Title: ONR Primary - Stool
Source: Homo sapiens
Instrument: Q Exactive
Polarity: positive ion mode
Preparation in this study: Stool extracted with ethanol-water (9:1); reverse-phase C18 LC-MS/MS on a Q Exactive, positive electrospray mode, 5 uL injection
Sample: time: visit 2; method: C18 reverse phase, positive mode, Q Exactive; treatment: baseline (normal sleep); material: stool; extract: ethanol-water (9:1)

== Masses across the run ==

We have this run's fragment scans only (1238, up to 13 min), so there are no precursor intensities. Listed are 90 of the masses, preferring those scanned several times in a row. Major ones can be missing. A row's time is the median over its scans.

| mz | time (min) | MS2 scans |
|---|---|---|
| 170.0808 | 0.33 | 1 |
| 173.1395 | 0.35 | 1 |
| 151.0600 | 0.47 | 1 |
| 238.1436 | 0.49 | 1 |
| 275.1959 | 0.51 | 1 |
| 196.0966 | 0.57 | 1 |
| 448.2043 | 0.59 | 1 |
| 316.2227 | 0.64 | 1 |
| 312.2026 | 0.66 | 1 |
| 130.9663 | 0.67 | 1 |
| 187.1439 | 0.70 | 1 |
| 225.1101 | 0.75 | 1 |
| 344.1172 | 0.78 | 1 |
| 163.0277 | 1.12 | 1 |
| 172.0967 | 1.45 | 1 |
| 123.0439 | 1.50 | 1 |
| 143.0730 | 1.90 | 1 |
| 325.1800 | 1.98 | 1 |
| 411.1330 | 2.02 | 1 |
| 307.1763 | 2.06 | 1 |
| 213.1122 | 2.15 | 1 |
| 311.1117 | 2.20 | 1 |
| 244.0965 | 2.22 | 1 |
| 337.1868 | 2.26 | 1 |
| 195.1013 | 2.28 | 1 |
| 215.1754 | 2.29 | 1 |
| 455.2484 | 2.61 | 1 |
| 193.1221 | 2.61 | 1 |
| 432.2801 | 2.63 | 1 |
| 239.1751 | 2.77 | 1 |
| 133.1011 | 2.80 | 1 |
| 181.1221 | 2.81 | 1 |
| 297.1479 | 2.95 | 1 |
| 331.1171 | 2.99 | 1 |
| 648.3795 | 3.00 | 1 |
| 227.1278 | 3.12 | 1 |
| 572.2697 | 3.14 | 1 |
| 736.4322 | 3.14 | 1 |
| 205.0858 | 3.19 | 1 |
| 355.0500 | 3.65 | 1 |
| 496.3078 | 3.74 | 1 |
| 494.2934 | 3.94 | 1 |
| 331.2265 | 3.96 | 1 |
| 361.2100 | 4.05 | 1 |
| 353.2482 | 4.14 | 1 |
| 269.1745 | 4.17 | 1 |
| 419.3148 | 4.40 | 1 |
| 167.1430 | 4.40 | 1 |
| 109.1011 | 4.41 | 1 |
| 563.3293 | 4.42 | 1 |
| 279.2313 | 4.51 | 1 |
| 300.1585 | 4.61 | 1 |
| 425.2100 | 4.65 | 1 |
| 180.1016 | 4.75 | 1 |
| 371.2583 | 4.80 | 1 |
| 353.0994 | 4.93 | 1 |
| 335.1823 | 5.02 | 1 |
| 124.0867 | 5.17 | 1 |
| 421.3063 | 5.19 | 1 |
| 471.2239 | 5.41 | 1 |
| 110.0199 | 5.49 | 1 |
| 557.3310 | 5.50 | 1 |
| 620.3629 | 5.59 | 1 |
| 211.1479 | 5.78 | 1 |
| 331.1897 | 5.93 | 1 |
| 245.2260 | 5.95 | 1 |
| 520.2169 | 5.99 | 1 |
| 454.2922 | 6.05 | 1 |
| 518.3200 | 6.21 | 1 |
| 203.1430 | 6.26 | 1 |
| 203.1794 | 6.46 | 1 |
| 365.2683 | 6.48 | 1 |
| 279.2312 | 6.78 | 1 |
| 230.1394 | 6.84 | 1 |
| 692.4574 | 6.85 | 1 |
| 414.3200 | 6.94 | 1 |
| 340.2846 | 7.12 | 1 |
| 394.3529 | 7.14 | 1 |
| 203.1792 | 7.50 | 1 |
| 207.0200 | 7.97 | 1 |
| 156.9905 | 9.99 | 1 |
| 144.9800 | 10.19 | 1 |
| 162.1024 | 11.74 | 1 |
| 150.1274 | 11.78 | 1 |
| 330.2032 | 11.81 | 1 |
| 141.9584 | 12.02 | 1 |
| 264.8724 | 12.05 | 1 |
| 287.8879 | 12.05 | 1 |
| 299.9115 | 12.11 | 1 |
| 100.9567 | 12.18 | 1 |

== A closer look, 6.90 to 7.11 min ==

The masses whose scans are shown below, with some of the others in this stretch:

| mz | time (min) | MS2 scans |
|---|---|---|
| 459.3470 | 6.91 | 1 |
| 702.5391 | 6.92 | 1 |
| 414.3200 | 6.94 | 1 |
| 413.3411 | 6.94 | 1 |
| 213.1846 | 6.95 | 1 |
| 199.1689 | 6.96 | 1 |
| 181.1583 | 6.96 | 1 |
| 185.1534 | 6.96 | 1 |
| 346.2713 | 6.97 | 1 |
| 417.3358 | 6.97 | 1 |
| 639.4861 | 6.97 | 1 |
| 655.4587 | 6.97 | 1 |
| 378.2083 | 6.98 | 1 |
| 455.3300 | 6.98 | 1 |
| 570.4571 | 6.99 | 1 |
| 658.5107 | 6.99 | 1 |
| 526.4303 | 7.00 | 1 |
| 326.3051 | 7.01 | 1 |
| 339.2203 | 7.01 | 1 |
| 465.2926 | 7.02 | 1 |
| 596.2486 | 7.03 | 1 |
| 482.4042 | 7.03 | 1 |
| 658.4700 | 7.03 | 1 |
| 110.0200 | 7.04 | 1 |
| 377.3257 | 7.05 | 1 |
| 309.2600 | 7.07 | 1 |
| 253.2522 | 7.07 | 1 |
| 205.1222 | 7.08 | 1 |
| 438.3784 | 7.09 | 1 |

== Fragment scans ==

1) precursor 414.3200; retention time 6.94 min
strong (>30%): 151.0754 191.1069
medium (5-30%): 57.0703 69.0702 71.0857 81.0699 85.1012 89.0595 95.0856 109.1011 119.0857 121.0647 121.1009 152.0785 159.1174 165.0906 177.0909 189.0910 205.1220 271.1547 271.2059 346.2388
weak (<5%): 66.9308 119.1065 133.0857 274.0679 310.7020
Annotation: Ion formula probably C23H44NO5+.
Annotated peaks:
  271.1547 = C14H23O5+ loss of C9H21N
  205.1220 = C13H17O2+
  191.1069 = C12H15O2+
  189.0910 = C12H13O2+
  177.0909 = C11H13O2+
  165.0906 = C10H13O2+
  159.1174 = C12H15+
  151.0754 = C9H11O2+
  121.1009 = C9H13+
  121.0647 = C8H9O+
  119.1065 = C6H15O2+
  119.0857 = C9H11+
  109.1011 = C8H13+
  95.0856 = C7H11+
  85.1012 = C6H13+
  81.0699 = C6H9+
  71.0857 = C5H11+
  69.0702 = C5H9+
  57.0703 = C4H9+

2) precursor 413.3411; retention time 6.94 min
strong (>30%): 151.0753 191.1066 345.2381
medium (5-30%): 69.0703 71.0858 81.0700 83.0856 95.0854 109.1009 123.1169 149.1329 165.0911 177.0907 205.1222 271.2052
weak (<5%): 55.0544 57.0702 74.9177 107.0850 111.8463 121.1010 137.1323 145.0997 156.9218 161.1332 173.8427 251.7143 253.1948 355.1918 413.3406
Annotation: Likely formula C28H44O2 ([M+H]+, ion C28H45O2+). Class: Prenol lipids.
Annotated peaks:
  413.3406 = C28H45O2+ precursor
  271.2052 = C19H27O+ loss of C9H18O
  205.1222 = C13H17O2+
  191.1066 = C12H15O2+
  177.0907 = C11H13O2+
  165.0911 = C10H13O2+
  151.0753 = C9H11O2+
  149.1329 = C11H17+
  137.1323 = C10H17+
  123.1169 = C9H15+
  121.1010 = C9H13+
  109.1009 = C8H13+
  95.0854 = C7H11+
  83.0856 = C6H11+
  81.0700 = C6H9+
  71.0858 = C5H11+
  69.0703 = C5H9+
Structure candidates for C28H44O2 [M+H]+, most likely first:
  0.14 CC(C)=CCCC(C)CCCC(C)=CCCC1(C)CCc2cc(O)c(C)c(C)c2O1
  0.09 CC(=CCCC1(C)CCc2c(C)c(O)cc(C)c2O1)CCC=C(C)CCCC(C)C
  0.03 COc1cc(C)c2c(c1)CCC(C)(CCC=C(C)CCC=C(C)CCCC(C)C)O2 (in silico)
  0.74 none of these

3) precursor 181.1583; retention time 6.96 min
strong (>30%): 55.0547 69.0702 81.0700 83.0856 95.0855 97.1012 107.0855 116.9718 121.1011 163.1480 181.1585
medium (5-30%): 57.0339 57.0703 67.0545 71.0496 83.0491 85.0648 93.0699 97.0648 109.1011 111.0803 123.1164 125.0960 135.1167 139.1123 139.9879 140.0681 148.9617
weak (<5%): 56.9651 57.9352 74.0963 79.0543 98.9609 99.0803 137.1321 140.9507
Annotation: The ion is C12H21O+.
Annotated peaks:
  181.1585 = C12H21O+ precursor
  163.1480 = C12H19+ loss of H2O
  139.1123 = C9H15O+ loss of C3H6
  135.1167 = C10H15+ loss of C2H6O
  125.0960 = C8H13O+ loss of C4H8
  123.1164 = C9H15+ loss of C3H6O
  121.1011 = C9H13+ loss of C3H8O
  111.0803 = C7H11O+ loss of C5H10
  109.1011 = C8H13+ loss of C4H8O
  107.0855 = C8H11+ loss of C4H10O
  97.1012 = C7H13+ loss of C5H8O
  97.0648 = C6H9O+ loss of C6H12
  95.0855 = C7H11+ loss of C5H10O
  93.0699 = C7H9+ loss of C5H12O
  85.0648 = C5H9O+ loss of C7H12
  83.0856 = C6H11+ loss of C6H10O
  83.0491 = C5H7O+ loss of C7H14
  81.0700 = C6H9+ loss of C6H12O
  79.0543 = C6H7+ loss of C6H14O
  71.0496 = C4H7O+ loss of C8H14
  69.0702 = C5H9+ loss of C7H12O
  67.0545 = C5H7+ loss of C7H14O
  57.0703 = C4H9+ loss of C8H12O
  57.0339 = C3H5O+ loss of C9H16
  55.0547 = C4H7+ loss of C8H14O

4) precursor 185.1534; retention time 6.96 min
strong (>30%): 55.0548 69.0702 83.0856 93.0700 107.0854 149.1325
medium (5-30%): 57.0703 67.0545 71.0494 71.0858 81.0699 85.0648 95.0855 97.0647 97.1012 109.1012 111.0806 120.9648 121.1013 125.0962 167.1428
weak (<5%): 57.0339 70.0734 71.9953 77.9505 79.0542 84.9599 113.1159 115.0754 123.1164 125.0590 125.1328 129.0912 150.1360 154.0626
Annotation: [M+H]+ of C11H20O2; probably delta-Undecalactone, CCCCCCC1CCCC(=O)O1 or a near isomer.
Annotated peaks:
  167.1428 = C11H19O+ loss of H2O
  149.1325 = C11H17+ loss of 2 H2O
  125.0962 = C8H13O+ loss of C3H8O
  121.1013 = C9H13+
  111.0806 = C7H11O+ loss of C4H10O
  109.1012 = C8H13+ loss of C3H8O2
  107.0854 = C8H11+
  97.1012 = C7H13+ loss of C4H8O2
  97.0647 = C6H9O+ loss of C5H12O
  95.0855 = C7H11+ loss of C4H10O2
  93.0700 = C7H9+
  85.0648 = C5H9O+ loss of C6H12O
  83.0856 = C6H11+ loss of C5H10O2
  81.0699 = C6H9+ loss of C5H12O2
  79.0542 = C6H7+
  71.0858 = C5H11+ loss of C6H10O2
  71.0494 = C4H7O+ loss of C7H14O
  69.0702 = C5H9+ loss of C6H12O2
  67.0545 = C5H7+ loss of C6H14O2
  57.0703 = C4H9+ loss of C7H12O2
  57.0339 = C3H5O+ loss of C8H16O
  55.0548 = C4H7+ loss of C7H14O2
Structure candidates, most likely first:
  0.31 delta-Undecalactone, CCCCCCC1CCCC(=O)O1 as [M+H]+
  0.06 11-hydroxyundecanoic acid, O=C(O)CCCCCCCCCCO as [M+H-H2O]+
  0.04 CCCCCCC1(C)CCC(=O)O1 as [M+H]+
  0.59 none of these

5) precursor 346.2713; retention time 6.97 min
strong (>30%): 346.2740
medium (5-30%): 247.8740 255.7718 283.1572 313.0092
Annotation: Ion formula probably C20H37NNaO2+.

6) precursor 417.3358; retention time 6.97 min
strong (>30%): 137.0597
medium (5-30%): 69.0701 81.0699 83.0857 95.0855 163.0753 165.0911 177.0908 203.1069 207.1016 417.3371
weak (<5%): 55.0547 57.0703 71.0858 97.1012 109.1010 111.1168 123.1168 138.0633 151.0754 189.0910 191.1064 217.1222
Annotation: The ion is C27H45O3+.
Annotated peaks:
  417.3371 = C27H45O3+ precursor
  217.1222 = C14H17O2+
  207.1016 = C12H15O3+
  203.1069 = C13H15O2+
  177.0908 = C11H13O2+
  165.0911 = C10H13O2+
  163.0753 = C10H11O2+
  137.0597 = C8H9O2+
  97.1012 = C7H13+
  95.0855 = C7H11+
  83.0857 = C6H11+
  81.0699 = C6H9+
  69.0701 = C5H9+

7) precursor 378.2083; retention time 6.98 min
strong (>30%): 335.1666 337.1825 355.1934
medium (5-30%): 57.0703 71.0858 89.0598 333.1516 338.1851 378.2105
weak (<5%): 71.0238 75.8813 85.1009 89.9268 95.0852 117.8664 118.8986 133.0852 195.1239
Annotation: Fragments with one fitting formula: 89.0598 C4H9O2+, 71.0858 C5H11+, 57.0703 C4H9+. No formula scored well. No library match.

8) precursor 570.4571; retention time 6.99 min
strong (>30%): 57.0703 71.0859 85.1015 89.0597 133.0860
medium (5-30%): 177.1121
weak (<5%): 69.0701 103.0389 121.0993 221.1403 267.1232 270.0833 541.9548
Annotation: [M+NH4]+ of C29H60O9; a weak lead is CCCCCCCCCCCCCOCCOCCOCCOCCOCCOCCOCCOCCO or something close to it. Class: Organooxygen compounds.
Annotated peaks:
  177.1121 = C8H17O4+
  133.0860 = C6H13O3+
  103.0389 = C4H7O3+
  89.0597 = C4H9O2+
  85.1015 = C6H13+
  71.0859 = C5H11+
  57.0703 = C4H9+

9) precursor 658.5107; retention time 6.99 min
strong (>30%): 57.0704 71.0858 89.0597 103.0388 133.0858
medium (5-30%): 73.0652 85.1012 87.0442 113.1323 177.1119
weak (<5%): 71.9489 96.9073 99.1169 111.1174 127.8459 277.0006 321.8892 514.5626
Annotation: Likely formula C33H68O11 ([M+NH4]+, ion C33H72NO11+). This scan alone may not settle the call.
Annotated peaks:
  177.1119 = C8H17O4+
  133.0858 = C6H13O3+
  113.1323 = C8H17+
  111.1174 = C8H15+
  103.0388 = C4H7O3+
  99.1169 = C7H15+
  89.0597 = C4H9O2+
  87.0442 = C4H7O2+
  85.1012 = C6H13+
  73.0652 = C4H9O+
  71.0858 = C5H11+
  57.0704 = C4H9+
Structure candidates for C33H68O11 [M+NH4]+, most likely first:
  0.38 C13-Alcohol-10-ethoxylate, CCCCCCCCCCCCCOCCOCCOCCOCCOCCOCCOCCOCCOCCOCCO
  0.04 CC(C)CCCCCCCCCCOCCOCCOCCOCCOCCOCCOCCOCCOCCOCCO
  0.58 none of these

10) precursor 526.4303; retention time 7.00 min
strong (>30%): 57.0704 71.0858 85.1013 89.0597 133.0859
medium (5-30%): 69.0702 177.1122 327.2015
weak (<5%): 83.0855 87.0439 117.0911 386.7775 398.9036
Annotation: [M+NH4]+ of C27H56O8; a weak lead is CCCCCCCCCCCCCOCCOCCOCCOCCOCCOCCOCCO or something close to it. Class: Organooxygen compounds.
Annotated peaks:
  327.2015 = C14H31O8+ loss of C13H29N
  117.0911 = C6H13O2+
  87.0439 = C4H7O2+
  85.1013 = C6H13+
  83.0855 = C6H11+
  71.0858 = C5H11+
  69.0702 = C5H9+
  57.0704 = C4H9+

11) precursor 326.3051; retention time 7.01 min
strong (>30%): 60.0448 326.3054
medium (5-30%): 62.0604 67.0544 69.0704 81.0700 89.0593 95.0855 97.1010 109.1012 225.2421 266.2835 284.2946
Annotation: Probably Cer 20:0;O2, C20H41NO3, as [M+H-H2O]+.
Annotated peaks:
  326.3054 = C20H40NO2+ precursor
  284.2946 = C18H38NO+ loss of C2H2O
  266.2835 = C18H36N+ loss of C2H4O2
  109.1012 = C8H13+
  97.1010 = C7H13+
  95.0855 = C7H11+
  81.0700 = C6H9+
  69.0704 = C5H9+
  67.0544 = C5H7+
  62.0604 = C2H8NO+
  60.0448 = C2H6NO+

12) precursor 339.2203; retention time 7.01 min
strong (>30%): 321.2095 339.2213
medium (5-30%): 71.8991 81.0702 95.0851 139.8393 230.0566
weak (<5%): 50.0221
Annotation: Losses from the precursor: H2O to 321.2095. Candidate ion formulas, none certain: C17H31N4OS+ 0.51. The first would be C17H30N4OS as [M+H]+. Assuming C17H31N4OS+: fragments: 321.2095 C17H29N4S+, 95.0851 C7H11+, 81.0702 C6H9+. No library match.

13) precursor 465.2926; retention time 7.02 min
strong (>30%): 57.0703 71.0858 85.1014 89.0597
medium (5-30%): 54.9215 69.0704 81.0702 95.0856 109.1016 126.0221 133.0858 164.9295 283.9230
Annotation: Fragments with one fitting formula: 133.0858 C6H13O3+, 109.1016 C8H13+, 95.0856 C7H11+, 89.0597 C4H9O2+, 85.1014 C6H13+, 81.0702 C6H9+, 71.0858 C5H11+, 69.0704 C5H9+, 57.0703 C4H9+. No formula scored well. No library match.

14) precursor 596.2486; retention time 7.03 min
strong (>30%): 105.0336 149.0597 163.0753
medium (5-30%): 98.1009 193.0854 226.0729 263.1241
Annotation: Likely formula C32H34O10 ([M+NH4]+, ion C32H38NO10+).
Annotated peaks:
  193.0854 = C11H13O3+
  163.0753 = C10H11O2+
  149.0597 = C9H9O2+
  105.0336 = C7H5O+

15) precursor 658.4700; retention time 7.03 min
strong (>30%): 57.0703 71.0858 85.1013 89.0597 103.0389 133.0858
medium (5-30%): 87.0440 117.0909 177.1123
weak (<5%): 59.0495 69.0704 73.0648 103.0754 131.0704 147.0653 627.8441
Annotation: [M+NH4]+ of C32H64O12; probably CCCCCCCCCCCCOCCOCCOCCOCCOCCOCCOCCOCCOCCOCC(=O)O or a near isomer.
Annotated peaks:
  177.1123 = C8H17O4+
  147.0653 = C6H11O4+
  133.0858 = C6H13O3+
  117.0909 = C6H13O2+
  103.0754 = C5H11O2+
  103.0389 = C4H7O3+
  89.0597 = C4H9O2+
  87.0440 = C4H7O2+
  85.1013 = C6H13+
  71.0858 = C5H11+
  57.0703 = C4H9+

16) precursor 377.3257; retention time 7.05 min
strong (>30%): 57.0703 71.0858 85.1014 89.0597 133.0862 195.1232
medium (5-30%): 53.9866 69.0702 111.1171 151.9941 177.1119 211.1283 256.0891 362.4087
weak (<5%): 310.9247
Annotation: [M+H]+ of C21H44O5; a weak lead is 2-[2-[2-(2-tridecoxyethoxy)ethoxy]ethoxy]ethanol, CCCCCCCCCCCCCOCCOCCOCCOCCO or something close to it.
Annotated peaks:
  195.1232 = C8H19O5+ loss of C13H26
  111.1171 = C8H15+
  85.1014 = C6H13+
  71.0858 = C5H11+
  69.0702 = C5H9+
  57.0703 = C4H9+

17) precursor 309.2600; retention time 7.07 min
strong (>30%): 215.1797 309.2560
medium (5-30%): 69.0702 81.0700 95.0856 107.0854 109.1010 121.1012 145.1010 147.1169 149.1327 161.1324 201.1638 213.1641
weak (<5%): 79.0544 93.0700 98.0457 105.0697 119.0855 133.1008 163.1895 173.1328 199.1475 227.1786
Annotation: Fragments with one fitting formula: 149.1327 C11H17+, 121.1012 C9H13+, 109.1010 C8H13+, 107.0854 C8H11+, 105.0697 C8H9+, 95.0856 C7H11+, 93.0700 C7H9+, 81.0700 C6H9+, 79.0544 C6H7+, 69.0702 C5H9+. No formula scored well. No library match.

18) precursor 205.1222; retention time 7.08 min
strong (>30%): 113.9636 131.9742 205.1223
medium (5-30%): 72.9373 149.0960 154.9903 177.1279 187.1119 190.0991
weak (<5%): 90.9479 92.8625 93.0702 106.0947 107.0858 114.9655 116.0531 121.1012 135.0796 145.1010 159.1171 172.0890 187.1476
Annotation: Likely inorganic or metal-containing ion.

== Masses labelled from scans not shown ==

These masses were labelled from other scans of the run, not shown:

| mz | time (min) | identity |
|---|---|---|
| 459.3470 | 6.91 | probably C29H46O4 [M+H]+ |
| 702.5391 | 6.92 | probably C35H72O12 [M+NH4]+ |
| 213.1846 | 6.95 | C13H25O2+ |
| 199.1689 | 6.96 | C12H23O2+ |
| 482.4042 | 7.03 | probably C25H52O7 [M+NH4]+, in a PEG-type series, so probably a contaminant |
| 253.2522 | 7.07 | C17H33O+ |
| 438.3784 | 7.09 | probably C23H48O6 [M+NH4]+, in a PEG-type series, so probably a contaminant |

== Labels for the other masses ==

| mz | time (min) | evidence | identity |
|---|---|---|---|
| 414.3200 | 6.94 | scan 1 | tentatively C23H44NO5+ |
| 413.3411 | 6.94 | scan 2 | probably C28H44O2 [M+H]+ |
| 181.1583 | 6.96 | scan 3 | C12H21O+ |
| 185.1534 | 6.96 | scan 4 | likely delta-Undecalactone or an isomer, C11H20O2 [M+H]+ |
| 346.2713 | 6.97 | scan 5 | tentatively C20H37NNaO2+ |
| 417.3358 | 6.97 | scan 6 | C27H45O3+ |
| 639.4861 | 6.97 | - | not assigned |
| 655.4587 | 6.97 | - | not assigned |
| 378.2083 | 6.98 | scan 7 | not assigned |
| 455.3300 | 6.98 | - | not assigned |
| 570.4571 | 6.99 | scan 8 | tentatively CCCCCCCCCCCCCOCCOCCOCCOCCOCCOCCOCCOCCO or an isomer, C29H60O9 [M+NH4]+, usually a lab contaminant |
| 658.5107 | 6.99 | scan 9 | probably C33H68O11 [M+NH4]+ |
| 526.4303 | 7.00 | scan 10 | tentatively CCCCCCCCCCCCCOCCOCCOCCOCCOCCOCCOCCO or an isomer, C27H56O8 [M+NH4]+, usually a lab contaminant |
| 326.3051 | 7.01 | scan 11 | likely Cer 20:0;O2, C20H41NO3 [M+H-H2O]+ |
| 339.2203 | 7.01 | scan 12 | not assigned |
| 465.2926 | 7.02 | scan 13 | not assigned |
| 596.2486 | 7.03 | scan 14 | probably C32H34O10 [M+NH4]+ |
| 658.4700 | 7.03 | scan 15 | likely CCCCCCCCCCCCOCCOCCOCCOCCOCCOCCOCCOCCOCCOCC(=O)O or an isomer, C32H64O12 [M+NH4]+, usually a lab contaminant |
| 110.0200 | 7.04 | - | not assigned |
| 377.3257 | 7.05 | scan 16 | tentatively 2-[2-[2-(2-tridecoxyethoxy)ethoxy]ethoxy]ethanol or an isomer, C21H44O5 [M+H]+, usually a lab contaminant |
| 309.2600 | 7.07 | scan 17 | not assigned |
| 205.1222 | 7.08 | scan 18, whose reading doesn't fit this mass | not assigned |